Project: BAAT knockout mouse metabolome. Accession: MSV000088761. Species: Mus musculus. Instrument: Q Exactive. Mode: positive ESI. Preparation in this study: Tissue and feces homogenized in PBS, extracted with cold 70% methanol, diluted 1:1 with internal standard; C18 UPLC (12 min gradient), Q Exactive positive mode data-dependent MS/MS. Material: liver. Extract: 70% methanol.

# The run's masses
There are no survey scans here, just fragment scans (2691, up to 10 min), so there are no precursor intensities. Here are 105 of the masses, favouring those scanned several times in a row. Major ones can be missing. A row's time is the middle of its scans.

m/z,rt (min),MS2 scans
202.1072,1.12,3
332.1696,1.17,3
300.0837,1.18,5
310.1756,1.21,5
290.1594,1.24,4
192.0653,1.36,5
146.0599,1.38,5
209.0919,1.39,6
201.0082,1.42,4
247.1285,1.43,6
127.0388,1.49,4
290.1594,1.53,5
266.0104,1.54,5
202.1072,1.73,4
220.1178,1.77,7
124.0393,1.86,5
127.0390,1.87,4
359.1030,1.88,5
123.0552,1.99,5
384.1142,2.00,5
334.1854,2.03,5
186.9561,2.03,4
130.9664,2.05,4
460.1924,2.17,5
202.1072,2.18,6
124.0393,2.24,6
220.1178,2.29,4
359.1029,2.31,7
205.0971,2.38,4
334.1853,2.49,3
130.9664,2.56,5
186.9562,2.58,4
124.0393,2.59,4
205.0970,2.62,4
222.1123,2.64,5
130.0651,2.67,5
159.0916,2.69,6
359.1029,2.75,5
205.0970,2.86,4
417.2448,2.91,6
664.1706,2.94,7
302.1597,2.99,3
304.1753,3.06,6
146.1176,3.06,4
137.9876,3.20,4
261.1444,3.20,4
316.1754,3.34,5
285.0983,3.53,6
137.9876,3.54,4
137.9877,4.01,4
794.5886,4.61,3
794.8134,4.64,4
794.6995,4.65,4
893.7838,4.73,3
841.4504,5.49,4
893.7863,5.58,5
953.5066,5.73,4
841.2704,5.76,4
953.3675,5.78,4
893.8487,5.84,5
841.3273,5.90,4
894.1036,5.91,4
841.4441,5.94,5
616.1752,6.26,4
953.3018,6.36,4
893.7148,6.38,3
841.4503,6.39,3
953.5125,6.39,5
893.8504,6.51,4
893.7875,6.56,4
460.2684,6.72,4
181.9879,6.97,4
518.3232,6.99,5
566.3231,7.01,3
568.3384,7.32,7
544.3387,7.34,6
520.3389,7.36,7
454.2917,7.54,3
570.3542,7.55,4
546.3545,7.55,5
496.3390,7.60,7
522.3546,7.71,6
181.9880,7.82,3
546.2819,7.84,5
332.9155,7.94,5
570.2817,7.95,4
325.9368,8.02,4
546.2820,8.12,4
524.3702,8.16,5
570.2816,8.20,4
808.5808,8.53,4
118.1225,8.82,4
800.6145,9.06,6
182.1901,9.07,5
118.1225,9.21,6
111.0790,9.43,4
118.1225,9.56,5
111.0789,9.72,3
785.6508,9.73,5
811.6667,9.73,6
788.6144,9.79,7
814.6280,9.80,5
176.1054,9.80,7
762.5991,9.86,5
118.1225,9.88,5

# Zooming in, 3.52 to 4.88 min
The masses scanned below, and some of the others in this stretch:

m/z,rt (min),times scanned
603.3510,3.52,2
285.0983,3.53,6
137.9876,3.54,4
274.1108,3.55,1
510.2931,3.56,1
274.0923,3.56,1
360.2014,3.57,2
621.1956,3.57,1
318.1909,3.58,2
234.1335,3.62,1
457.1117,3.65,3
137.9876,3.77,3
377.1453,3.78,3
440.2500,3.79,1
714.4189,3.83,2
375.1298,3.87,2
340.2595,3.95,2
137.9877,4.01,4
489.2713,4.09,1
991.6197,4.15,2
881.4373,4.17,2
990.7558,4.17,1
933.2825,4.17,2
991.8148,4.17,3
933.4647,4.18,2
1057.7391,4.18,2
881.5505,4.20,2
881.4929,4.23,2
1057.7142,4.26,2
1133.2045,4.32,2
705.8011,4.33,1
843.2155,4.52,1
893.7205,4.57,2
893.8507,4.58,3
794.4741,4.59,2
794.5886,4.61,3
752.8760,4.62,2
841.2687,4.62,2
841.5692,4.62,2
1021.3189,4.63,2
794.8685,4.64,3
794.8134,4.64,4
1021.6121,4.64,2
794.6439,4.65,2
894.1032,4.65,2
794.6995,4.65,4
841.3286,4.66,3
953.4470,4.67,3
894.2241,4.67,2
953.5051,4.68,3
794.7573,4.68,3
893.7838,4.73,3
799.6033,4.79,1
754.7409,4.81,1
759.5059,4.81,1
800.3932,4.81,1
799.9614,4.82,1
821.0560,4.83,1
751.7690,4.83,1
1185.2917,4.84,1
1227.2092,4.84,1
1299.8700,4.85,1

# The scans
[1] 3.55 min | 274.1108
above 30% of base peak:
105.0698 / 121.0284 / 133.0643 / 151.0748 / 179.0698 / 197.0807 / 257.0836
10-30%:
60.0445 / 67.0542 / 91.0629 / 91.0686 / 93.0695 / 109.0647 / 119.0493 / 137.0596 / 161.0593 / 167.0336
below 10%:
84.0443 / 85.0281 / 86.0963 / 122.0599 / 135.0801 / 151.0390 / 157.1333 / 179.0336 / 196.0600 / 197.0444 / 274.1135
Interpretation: Tentative composition C12H20NO4S+. Confidence 0.80.
Peak formulas, by exact mass: 274.1135 C12H20NO4S+ (precursor) | 257.0836 C12H17O4S+ loss of NH3 | 197.0807 C10H13O4+ loss of C2H7NS | 196.0600 C9H10NO4+ | 179.0698 C10H11O3+ | 167.0336 C8H7O4+ | 161.0593 C10H9O2+ | 151.0748 C9H11O2+ loss of C3H9NO2S | 151.0390 C8H7O3+ | 137.0596 C8H9O2+ loss of C4H11NO2S | 135.0801 C9H11O+ loss of C3H9NO3S | 133.0643 C9H9O+ | 121.0284 C7H5O2+ | 119.0493 C8H7O+ | 109.0647 C7H9O+ loss of C5H11NO3S | 105.0698 C8H9+ loss of C4H11NO4S | 93.0695 C7H9+ loss of C5H11NO4S | 85.0281 C4H5O2+ loss of C8H15NO2S | 67.0542 C5H7+

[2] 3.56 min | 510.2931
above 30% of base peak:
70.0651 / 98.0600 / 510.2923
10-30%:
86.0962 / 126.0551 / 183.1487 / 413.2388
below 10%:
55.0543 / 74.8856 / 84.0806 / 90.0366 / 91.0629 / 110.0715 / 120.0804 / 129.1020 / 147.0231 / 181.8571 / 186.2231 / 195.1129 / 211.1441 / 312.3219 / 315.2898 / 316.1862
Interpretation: By mass alone: 126.0551 C6H8NO2+, 98.0600 C5H8NO+, 86.0962 C5H12N+, 70.0651 C4H8N+. Commonly read as 86.0962 (leucine or isoleucine immonium), 70.0651 (proline immonium), though other structures fit.

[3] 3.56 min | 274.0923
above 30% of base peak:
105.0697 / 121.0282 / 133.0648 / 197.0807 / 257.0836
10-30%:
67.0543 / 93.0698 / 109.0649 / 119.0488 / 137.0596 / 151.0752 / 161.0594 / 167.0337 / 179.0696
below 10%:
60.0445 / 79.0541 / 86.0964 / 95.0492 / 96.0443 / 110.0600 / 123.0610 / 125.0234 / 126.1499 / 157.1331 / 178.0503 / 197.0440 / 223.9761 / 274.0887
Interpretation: Tentative composition C11H16NO7+. This scan alone may not settle the call. Confidence 0.74.
Peak formulas, by exact mass: 274.0887 C11H16NO7+ (precursor) | 197.0807 C10H13O4+ loss of CH3NO3 | 197.0440 C9H9O5+ loss of C2H7NO2 | 179.0696 C10H11O3+ loss of CH5NO4 | 167.0337 C8H7O4+ loss of C3H9NO3 | 161.0594 C10H9O2+ | 151.0752 C9H11O2+ loss of C2H5NO5 | 137.0596 C8H9O2+ loss of C3H7NO5 | 133.0648 C9H9O+ loss of C2H7NO6 | 125.0234 C6H5O3+ loss of C5H11NO4 | 121.0282 C7H5O2+ loss of C4H11NO5 | 119.0488 C8H7O+ loss of C3H9NO6 | 110.0600 C6H8NO+ loss of C5H8O6 | 109.0649 C7H9O+ loss of C4H7NO6 | 105.0697 C8H9+ loss of C3H7NO7 | 95.0492 C6H7O+ loss of C5H9NO6 | 93.0698 C7H9+ loss of C4H7NO7 | 86.0964 C5H12N+ loss of C6H4O7 | 79.0541 C6H7+ loss of C5H9NO7 | 67.0543 C5H7+ | 60.0445 C2H6NO+

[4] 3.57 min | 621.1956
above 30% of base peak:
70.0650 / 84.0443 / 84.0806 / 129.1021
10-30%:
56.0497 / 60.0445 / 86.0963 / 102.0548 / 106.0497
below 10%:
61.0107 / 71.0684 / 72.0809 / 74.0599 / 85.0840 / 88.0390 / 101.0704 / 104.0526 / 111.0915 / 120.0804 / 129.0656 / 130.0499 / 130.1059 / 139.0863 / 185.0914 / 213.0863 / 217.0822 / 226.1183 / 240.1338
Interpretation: By mass alone: 130.0499 C5H8NO3+, 106.0497 C3H8NO3+, 102.0548 C4H8NO2+, 101.0704 C4H9N2O+, 88.0390 C3H6NO2+, 86.0963 C5H12N+, 84.0806 C5H10N+, 84.0443 C4H6NO+, 70.0650 C4H8N+, 60.0445 C2H6NO+, 56.0497 C3H6N+. Commonly read as 86.0963 (leucine or isoleucine immonium), 84.0806 (lysine or pipecolate immonium), 84.0443 (glutamate or glutamine fragment), though other structures fit. Formula candidates: C21H37N2O19+ 0.13.

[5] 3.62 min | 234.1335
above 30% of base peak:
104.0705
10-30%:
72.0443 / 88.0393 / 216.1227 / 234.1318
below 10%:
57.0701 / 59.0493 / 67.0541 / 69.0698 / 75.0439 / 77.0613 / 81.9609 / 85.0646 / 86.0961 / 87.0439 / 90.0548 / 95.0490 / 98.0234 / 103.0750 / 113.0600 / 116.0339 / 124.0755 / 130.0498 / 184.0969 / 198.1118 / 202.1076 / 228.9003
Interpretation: Tentatively Methyl pantothenate, COC(=O)CCNC(=O)C(O)C(C)(C)CO (C10H19NO5, [M+H]+). Confidence 0.64. Likely class: Carboxylic acids and derivatives.
Peak formulas, by exact mass: 234.1318 C10H20NO5+ (precursor) | 216.1227 C10H18NO4+ loss of H2O | 202.1076 C9H16NO4+ loss of CH4O | 184.0969 C9H14NO3+ | 130.0498 C5H8NO3+ loss of C5H12O2 | 124.0755 C7H10NO+ | 104.0705 C4H10NO2+ loss of C6H10O3 | 103.0750 C5H11O2+ loss of C5H9NO3 | 95.0490 C6H7O+ | 90.0548 C3H8NO2+ loss of C7H12O3 | 88.0393 C3H6NO2+ loss of C7H14O3 | 87.0439 C4H7O2+ loss of C6H13NO3 | 85.0646 C5H9O+ loss of C5H11NO4 | 72.0443 C3H6NO+ loss of C7H14O4 | 59.0493 C3H7O+ loss of C7H13NO4 | 57.0701 C4H9+ loss of C6H11NO5
Possible structures for C10H19NO5 [M+H]+ (probability): Methyl pantothenate, COC(=O)CCNC(=O)C(O)C(C)(C)CO: 0.64 | something else: 0.36

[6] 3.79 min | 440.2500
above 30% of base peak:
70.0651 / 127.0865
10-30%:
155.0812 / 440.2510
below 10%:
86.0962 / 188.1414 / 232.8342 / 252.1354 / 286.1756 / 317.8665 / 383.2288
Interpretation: C20H34N5O6+; most likely C20H33N5O6 as [M+H]+. No structure assigned. Confidence 0.98. Likely class: Polypeptides.
Peak formulas, by exact mass: 440.2510 C20H34N5O6+ (precursor) | 383.2288 C18H31N4O5+ loss of C2H3NO | 286.1756 C13H24N3O4+ loss of C7H10N2O2 | 155.0812 C7H11N2O2+ | 127.0865 C6H11N2O+ | 86.0962 C5H12N+ | 70.0651 C4H8N+
Possible structures for C20H33N5O6 [M+H]+ (probability): CCC(C)C(NC(=O)C1CCCN1C(=O)C1CCCN1C(=O)CN)C(=O)NCC(=O)O (in silico): 0.08 | CC(C)CC(NC(=O)C1CCCN1C(=O)C1CCCN1C(=O)CN)C(=O)NCC(=O)O (in silico): 0.04 | something else: 0.88

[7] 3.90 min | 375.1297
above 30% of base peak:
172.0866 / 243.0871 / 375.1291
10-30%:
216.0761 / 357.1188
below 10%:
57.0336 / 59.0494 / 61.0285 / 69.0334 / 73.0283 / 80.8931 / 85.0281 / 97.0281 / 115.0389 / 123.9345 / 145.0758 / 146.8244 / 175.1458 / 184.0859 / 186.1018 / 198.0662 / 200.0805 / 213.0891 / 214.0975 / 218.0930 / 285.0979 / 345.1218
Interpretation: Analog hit: Riboflavin | Cc1cc2nc3c(=O)[nH]c(=O)nc-3n(CC(O)C(O)C(O)CO)c2cc1C | [M+H]+ | delta -2.0157 | -H2. So [M+H]+ of C17H18N4O6. The link is tentative.
Peak formulas, by exact mass: 375.1291 C17H19N4O6+ (precursor) | 357.1188 C17H17N4O5+ loss of H2O | 243.0871 C12H11N4O2+ loss of C5H8O4 | 218.0930 C11H12N3O2+ loss of C6H7NO4 | 216.0761 C11H10N3O2+ loss of C6H9NO4 | 214.0975 C12H12N3O+ loss of C5H7NO5 | 198.0662 C11H8N3O+ loss of C6H11NO5 | 186.1018 C11H12N3+ loss of C6H7NO6 | 184.0859 C11H10N3+ loss of C6H9NO6 | 172.0866 C10H10N3+ | 145.0758 C9H9N2+ | 115.0389 C5H7O3+ | 97.0281 C5H5O2+ | 73.0283 C3H5O2+ | 69.0334 C4H5O+ | 61.0285 C2H5O2+ | 59.0494 C3H7O+ | 57.0336 C3H5O+

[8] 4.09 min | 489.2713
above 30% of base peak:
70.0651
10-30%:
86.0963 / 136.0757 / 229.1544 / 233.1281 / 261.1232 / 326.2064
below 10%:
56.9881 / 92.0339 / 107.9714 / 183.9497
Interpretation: C25H37N4O6+; most likely C25H36N4O6 as [M+H]+. No structure assigned. Confidence 0.92. Likely class: Polypeptides.
Peak formulas, by exact mass: 326.2064 C16H28N3O4+ loss of C9H9NO2 | 261.1232 C14H17N2O3+ | 233.1281 C13H17N2O2+ | 229.1544 C11H21N2O3+ | 92.0339 C2H6NO3+ | 86.0963 C5H12N+ | 70.0651 C4H8N+
Possible structures for C25H36N4O6 [M+H]+ (probability): CCC(C)C(NC(=O)C1CCCN1C(=O)C1CCCN1C(=O)C(N)Cc1ccc(O)cc1)C(=O)O (in silico): 0.11 | CC(C)CC(NC(=O)C1CCCN1C(=O)C1CCCN1C(=O)C(N)Cc1ccc(O)cc1)C(=O)O (in silico): 0.04 | something else: 0.85

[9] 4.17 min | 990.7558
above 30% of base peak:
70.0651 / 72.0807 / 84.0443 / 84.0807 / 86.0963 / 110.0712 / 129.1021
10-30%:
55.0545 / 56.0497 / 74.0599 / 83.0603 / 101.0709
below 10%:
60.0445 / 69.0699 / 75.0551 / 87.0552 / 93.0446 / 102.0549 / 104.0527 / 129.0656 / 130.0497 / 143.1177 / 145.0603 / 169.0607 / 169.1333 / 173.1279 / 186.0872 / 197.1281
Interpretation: By mass alone: 143.1177 C7H15N2O+, 129.0656 C5H9N2O2+, 110.0712 C5H8N3+, 101.0709 C4H9N2O+, 93.0446 C5H5N2+, 87.0552 C3H7N2O+, 86.0963 C5H12N+, 84.0807 C5H10N+, 84.0443 C4H6NO+, 83.0603 C4H7N2+, 74.0599 C3H8NO+, 72.0807 C4H10N+, 70.0651 C4H8N+, 69.0699 C5H9+, 60.0445 C2H6NO+, 56.0497 C3H6N+, 55.0545 C4H7+. Commonly read as 110.0712 (histidine immonium), 86.0963 (leucine or isoleucine immonium), 84.0807 (lysine or pipecolate immonium), though other structures fit.

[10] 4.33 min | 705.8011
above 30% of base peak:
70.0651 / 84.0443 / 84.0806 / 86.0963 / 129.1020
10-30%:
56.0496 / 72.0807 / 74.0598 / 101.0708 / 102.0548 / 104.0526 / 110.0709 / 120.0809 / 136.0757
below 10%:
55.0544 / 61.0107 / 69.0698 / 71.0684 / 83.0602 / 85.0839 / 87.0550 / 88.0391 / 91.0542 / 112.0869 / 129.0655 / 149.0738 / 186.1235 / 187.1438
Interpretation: By mass alone: 110.0709 C5H8N3+, 102.0548 C4H8NO2+, 101.0708 C4H9N2O+, 91.0542 C7H7+, 87.0550 C3H7N2O+, 86.0963 C5H12N+, 84.0806 C5H10N+, 84.0443 C4H6NO+, 74.0598 C3H8NO+, 72.0807 C4H10N+, 70.0651 C4H8N+, 69.0698 C5H9+, 56.0496 C3H6N+. Commonly read as 110.0709 (histidine immonium), 86.0963 (leucine or isoleucine immonium), 84.0806 (lysine or pipecolate immonium), though other structures fit.

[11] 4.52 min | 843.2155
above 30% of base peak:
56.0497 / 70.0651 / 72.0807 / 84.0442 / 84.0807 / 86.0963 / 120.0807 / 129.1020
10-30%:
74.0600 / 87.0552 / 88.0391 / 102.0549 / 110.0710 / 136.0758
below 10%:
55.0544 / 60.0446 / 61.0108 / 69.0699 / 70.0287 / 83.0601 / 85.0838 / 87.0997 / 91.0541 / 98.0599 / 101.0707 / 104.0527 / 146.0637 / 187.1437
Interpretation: By mass alone: 110.0710 C5H8N3+, 102.0549 C4H8NO2+, 101.0707 C4H9N2O+, 98.0599 C5H8NO+, 91.0541 C7H7+, 88.0391 C3H6NO2+, 87.0552 C3H7N2O+, 86.0963 C5H12N+, 84.0807 C5H10N+, 84.0442 C4H6NO+, 83.0601 C4H7N2+, 74.0600 C3H8NO+, 72.0807 C4H10N+, 70.0651 C4H8N+, 70.0287 C3H4NO+, 69.0699 C5H9+, 60.0446 C2H6NO+, 56.0497 C3H6N+, 55.0544 C4H7+. Commonly read as 110.0710 (histidine immonium), 86.0963 (leucine or isoleucine immonium), 84.0807 (lysine or pipecolate immonium), though other structures fit.

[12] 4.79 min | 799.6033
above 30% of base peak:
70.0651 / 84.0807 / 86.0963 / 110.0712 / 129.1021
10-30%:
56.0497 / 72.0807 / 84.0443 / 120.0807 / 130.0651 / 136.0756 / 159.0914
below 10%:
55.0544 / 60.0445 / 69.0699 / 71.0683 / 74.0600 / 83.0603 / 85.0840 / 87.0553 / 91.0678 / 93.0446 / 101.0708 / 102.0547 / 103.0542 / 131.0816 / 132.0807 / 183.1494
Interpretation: By mass alone: 159.0914 C10H11N2+, 130.0651 C9H8N+, 110.0712 C5H8N3+, 102.0547 C4H8NO2+, 93.0446 C5H5N2+, 86.0963 C5H12N+, 84.0807 C5H10N+, 84.0443 C4H6NO+, 83.0603 C4H7N2+, 74.0600 C3H8NO+, 72.0807 C4H10N+, 70.0651 C4H8N+, 60.0445 C2H6NO+, 56.0497 C3H6N+, 55.0544 C4H7+. Commonly read as 110.0712 (histidine immonium), 86.0963 (leucine or isoleucine immonium), 84.0807 (lysine or pipecolate immonium), though other structures fit.

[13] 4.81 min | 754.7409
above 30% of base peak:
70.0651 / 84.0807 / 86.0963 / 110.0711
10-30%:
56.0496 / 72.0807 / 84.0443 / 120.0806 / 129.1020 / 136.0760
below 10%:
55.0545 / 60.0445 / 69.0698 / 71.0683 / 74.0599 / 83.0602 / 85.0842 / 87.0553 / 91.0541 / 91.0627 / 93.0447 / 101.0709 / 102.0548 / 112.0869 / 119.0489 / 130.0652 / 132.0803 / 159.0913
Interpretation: Formula candidates: C51H96NO2+ 0.61. Under C51H96NO2+: fragment formulas: 91.0541 C7H7+, 69.0698 C5H9+, 55.0545 C4H7+.

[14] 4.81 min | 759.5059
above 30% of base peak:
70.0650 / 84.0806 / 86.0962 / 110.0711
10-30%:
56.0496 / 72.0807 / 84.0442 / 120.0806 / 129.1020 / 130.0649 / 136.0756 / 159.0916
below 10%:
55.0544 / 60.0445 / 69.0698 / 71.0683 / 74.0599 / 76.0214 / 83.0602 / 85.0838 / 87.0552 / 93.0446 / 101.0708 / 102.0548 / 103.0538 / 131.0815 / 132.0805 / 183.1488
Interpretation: By mass alone: 159.0916 C10H11N2+, 132.0805 C9H10N+, 130.0649 C9H8N+, 110.0711 C5H8N3+, 102.0548 C4H8NO2+, 93.0446 C5H5N2+, 86.0962 C5H12N+, 84.0806 C5H10N+, 84.0442 C4H6NO+, 83.0602 C4H7N2+, 74.0599 C3H8NO+, 72.0807 C4H10N+, 70.0650 C4H8N+, 60.0445 C2H6NO+, 56.0496 C3H6N+, 55.0544 C4H7+. Commonly read as 110.0711 (histidine immonium), 86.0962 (leucine or isoleucine immonium), 84.0806 (lysine or pipecolate immonium), though other structures fit.

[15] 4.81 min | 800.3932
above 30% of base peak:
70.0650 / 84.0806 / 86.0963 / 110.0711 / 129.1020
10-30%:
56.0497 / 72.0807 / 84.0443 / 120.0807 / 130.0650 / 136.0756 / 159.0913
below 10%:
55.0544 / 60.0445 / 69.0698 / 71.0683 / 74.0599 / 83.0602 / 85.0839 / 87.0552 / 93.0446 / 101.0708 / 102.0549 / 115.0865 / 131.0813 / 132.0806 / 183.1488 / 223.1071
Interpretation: By mass alone: 159.0913 C10H11N2+, 132.0806 C9H10N+, 130.0650 C9H8N+, 110.0711 C5H8N3+, 102.0549 C4H8NO2+, 93.0446 C5H5N2+, 87.0552 C3H7N2O+, 86.0963 C5H12N+, 84.0806 C5H10N+, 84.0443 C4H6NO+, 83.0602 C4H7N2+, 74.0599 C3H8NO+, 72.0807 C4H10N+, 70.0650 C4H8N+, 60.0445 C2H6NO+, 56.0497 C3H6N+. Commonly read as 110.0711 (histidine immonium), 86.0963 (leucine or isoleucine immonium), 84.0806 (lysine or pipecolate immonium), though other structures fit.

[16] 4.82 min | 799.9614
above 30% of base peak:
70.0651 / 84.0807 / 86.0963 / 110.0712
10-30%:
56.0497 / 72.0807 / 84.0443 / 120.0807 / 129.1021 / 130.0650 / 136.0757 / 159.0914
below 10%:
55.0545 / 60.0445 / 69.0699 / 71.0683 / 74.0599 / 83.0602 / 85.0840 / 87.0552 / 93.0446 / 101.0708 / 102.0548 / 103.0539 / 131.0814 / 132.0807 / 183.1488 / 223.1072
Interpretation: By mass alone: 159.0914 C10H11N2+, 132.0807 C9H10N+, 130.0650 C9H8N+, 110.0712 C5H8N3+, 102.0548 C4H8NO2+, 93.0446 C5H5N2+, 86.0963 C5H12N+, 84.0807 C5H10N+, 84.0443 C4H6NO+, 83.0602 C4H7N2+, 74.0599 C3H8NO+, 72.0807 C4H10N+, 70.0651 C4H8N+, 60.0445 C2H6NO+, 56.0497 C3H6N+. Commonly read as 110.0712 (histidine immonium), 86.0963 (leucine or isoleucine immonium), 84.0807 (lysine or pipecolate immonium), though other structures fit.

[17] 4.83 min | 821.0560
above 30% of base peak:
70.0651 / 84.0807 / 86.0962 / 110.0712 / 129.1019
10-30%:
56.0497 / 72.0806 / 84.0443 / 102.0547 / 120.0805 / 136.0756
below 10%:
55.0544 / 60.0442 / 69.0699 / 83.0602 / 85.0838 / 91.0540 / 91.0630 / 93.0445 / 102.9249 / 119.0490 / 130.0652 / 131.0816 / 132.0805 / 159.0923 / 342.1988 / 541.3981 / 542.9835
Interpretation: By mass alone: 132.0805 C9H10N+, 130.0652 C9H8N+, 110.0712 C5H8N3+, 102.0547 C4H8NO2+, 91.0540 C7H7+, 86.0962 C5H12N+, 84.0807 C5H10N+, 84.0443 C4H6NO+, 83.0602 C4H7N2+, 72.0806 C4H10N+, 70.0651 C4H8N+, 69.0699 C5H9+, 56.0497 C3H6N+. Commonly read as 110.0712 (histidine immonium), 86.0962 (leucine or isoleucine immonium), 84.0807 (lysine or pipecolate immonium), though other structures fit.

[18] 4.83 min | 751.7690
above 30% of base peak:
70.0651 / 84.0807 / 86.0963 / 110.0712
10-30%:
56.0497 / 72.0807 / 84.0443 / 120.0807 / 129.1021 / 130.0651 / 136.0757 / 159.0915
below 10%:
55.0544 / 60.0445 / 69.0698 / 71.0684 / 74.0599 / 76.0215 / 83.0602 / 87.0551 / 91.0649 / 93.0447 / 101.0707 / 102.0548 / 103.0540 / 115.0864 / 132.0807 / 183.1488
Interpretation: By mass alone: 159.0915 C10H11N2+, 132.0807 C9H10N+, 130.0651 C9H8N+, 110.0712 C5H8N3+, 102.0548 C4H8NO2+, 93.0447 C5H5N2+, 87.0551 C3H7N2O+, 86.0963 C5H12N+, 84.0807 C5H10N+, 84.0443 C4H6NO+, 83.0602 C4H7N2+, 72.0807 C4H10N+, 70.0651 C4H8N+, 60.0445 C2H6NO+, 56.0497 C3H6N+, 55.0544 C4H7+. Commonly read as 110.0712 (histidine immonium), 86.0963 (leucine or isoleucine immonium), 84.0807 (lysine or pipecolate immonium), though other structures fit.

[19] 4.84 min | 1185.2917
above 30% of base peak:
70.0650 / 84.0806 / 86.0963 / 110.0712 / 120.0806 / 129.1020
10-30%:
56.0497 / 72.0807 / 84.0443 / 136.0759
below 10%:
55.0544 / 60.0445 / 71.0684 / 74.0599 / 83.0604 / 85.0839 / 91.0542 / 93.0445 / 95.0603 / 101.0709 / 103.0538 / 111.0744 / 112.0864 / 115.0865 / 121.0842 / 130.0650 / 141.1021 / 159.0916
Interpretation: By mass alone: 130.0650 C9H8N+, 110.0712 C5H8N3+, 103.0538 C8H7+, 93.0445 C5H5N2+, 91.0542 C7H7+, 86.0963 C5H12N+, 84.0806 C5H10N+, 84.0443 C4H6NO+, 83.0604 C4H7N2+, 72.0807 C4H10N+, 70.0650 C4H8N+, 56.0497 C3H6N+. Commonly read as 110.0712 (histidine immonium), 86.0963 (leucine or isoleucine immonium), 84.0806 (lysine or pipecolate immonium), though other structures fit.

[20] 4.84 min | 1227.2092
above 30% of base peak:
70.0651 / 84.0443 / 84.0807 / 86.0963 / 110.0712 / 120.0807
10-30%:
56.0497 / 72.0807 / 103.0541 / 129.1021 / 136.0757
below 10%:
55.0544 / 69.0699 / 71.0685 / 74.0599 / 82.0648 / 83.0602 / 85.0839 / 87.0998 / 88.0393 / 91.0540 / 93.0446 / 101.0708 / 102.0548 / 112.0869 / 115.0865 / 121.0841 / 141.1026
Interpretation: By mass alone: 115.0865 C5H11N2O+, 110.0712 C5H8N3+, 103.0541 C8H7+, 102.0548 C4H8NO2+, 101.0708 C4H9N2O+, 93.0446 C5H5N2+, 91.0540 C7H7+, 86.0963 C5H12N+, 84.0807 C5H10N+, 84.0443 C4H6NO+, 83.0602 C4H7N2+, 74.0599 C3H8NO+, 72.0807 C4H10N+, 70.0651 C4H8N+, 56.0497 C3H6N+, 55.0544 C4H7+. Commonly read as 110.0712 (histidine immonium), 86.0963 (leucine or isoleucine immonium), 84.0807 (lysine or pipecolate immonium), though other structures fit.

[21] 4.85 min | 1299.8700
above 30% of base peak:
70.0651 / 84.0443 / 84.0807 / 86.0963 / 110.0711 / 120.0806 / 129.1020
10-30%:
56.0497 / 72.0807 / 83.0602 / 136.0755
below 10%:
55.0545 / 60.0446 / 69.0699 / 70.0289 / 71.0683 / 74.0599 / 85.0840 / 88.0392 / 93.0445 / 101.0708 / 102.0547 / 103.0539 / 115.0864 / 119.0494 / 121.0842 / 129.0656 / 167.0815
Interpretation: By mass alone: 110.0711 C5H8N3+, 103.0539 C8H7+, 102.0547 C4H8NO2+, 101.0708 C4H9N2O+, 93.0445 C5H5N2+, 86.0963 C5H12N+, 84.0807 C5H10N+, 84.0443 C4H6NO+, 83.0602 C4H7N2+, 74.0599 C3H8NO+, 72.0807 C4H10N+, 70.0651 C4H8N+, 69.0699 C5H9+, 56.0497 C3H6N+, 55.0545 C4H7+. Commonly read as 110.0711 (histidine immonium), 86.0963 (leucine or isoleucine immonium), 84.0807 (lysine or pipecolate immonium), though other structures fit.

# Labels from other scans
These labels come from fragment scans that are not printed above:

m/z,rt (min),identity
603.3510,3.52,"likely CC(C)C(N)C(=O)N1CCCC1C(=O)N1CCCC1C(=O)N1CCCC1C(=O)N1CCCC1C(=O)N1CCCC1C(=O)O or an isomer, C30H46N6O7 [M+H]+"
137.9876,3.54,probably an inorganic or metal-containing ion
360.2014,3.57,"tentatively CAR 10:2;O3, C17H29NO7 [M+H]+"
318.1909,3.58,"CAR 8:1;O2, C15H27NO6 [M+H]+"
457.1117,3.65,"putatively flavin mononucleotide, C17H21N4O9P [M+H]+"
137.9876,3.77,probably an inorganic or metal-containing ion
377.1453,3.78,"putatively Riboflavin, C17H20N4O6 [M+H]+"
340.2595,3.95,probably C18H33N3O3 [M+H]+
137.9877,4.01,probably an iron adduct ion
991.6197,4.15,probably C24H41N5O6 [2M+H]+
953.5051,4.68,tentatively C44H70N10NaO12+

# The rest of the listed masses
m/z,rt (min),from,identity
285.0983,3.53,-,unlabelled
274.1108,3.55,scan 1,tentatively C12H20NO4S+
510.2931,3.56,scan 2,unlabelled
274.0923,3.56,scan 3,tentatively C11H16NO7+
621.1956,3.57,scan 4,unlabelled
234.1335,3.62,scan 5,"tentatively Methyl pantothenate, C10H19NO5 [M+H]+"
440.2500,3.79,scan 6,probably C20H33N5O6 [M+H]+
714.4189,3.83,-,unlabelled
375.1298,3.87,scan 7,probably C17H18N4O6 [M+H]+
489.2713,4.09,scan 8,probably C25H36N4O6 [M+H]+
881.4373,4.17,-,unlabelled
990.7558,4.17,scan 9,unlabelled
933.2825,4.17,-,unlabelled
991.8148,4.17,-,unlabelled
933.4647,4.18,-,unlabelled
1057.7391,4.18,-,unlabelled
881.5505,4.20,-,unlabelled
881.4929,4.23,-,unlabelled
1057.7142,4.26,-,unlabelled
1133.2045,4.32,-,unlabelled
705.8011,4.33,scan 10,unlabelled
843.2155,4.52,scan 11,unlabelled
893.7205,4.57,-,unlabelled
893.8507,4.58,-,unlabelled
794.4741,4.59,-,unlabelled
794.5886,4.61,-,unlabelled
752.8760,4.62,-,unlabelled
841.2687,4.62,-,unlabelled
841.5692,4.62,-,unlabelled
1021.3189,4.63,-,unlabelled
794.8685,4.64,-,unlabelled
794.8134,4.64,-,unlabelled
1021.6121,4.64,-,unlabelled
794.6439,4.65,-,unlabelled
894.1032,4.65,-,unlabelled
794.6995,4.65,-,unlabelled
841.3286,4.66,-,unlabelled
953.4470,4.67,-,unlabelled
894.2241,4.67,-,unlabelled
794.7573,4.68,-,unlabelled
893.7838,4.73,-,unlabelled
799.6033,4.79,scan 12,unlabelled
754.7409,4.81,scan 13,unlabelled
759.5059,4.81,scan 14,unlabelled
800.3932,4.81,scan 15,unlabelled
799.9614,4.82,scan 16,unlabelled
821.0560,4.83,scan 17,unlabelled
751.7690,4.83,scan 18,unlabelled
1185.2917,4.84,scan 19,unlabelled
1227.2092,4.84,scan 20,unlabelled
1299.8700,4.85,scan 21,unlabelled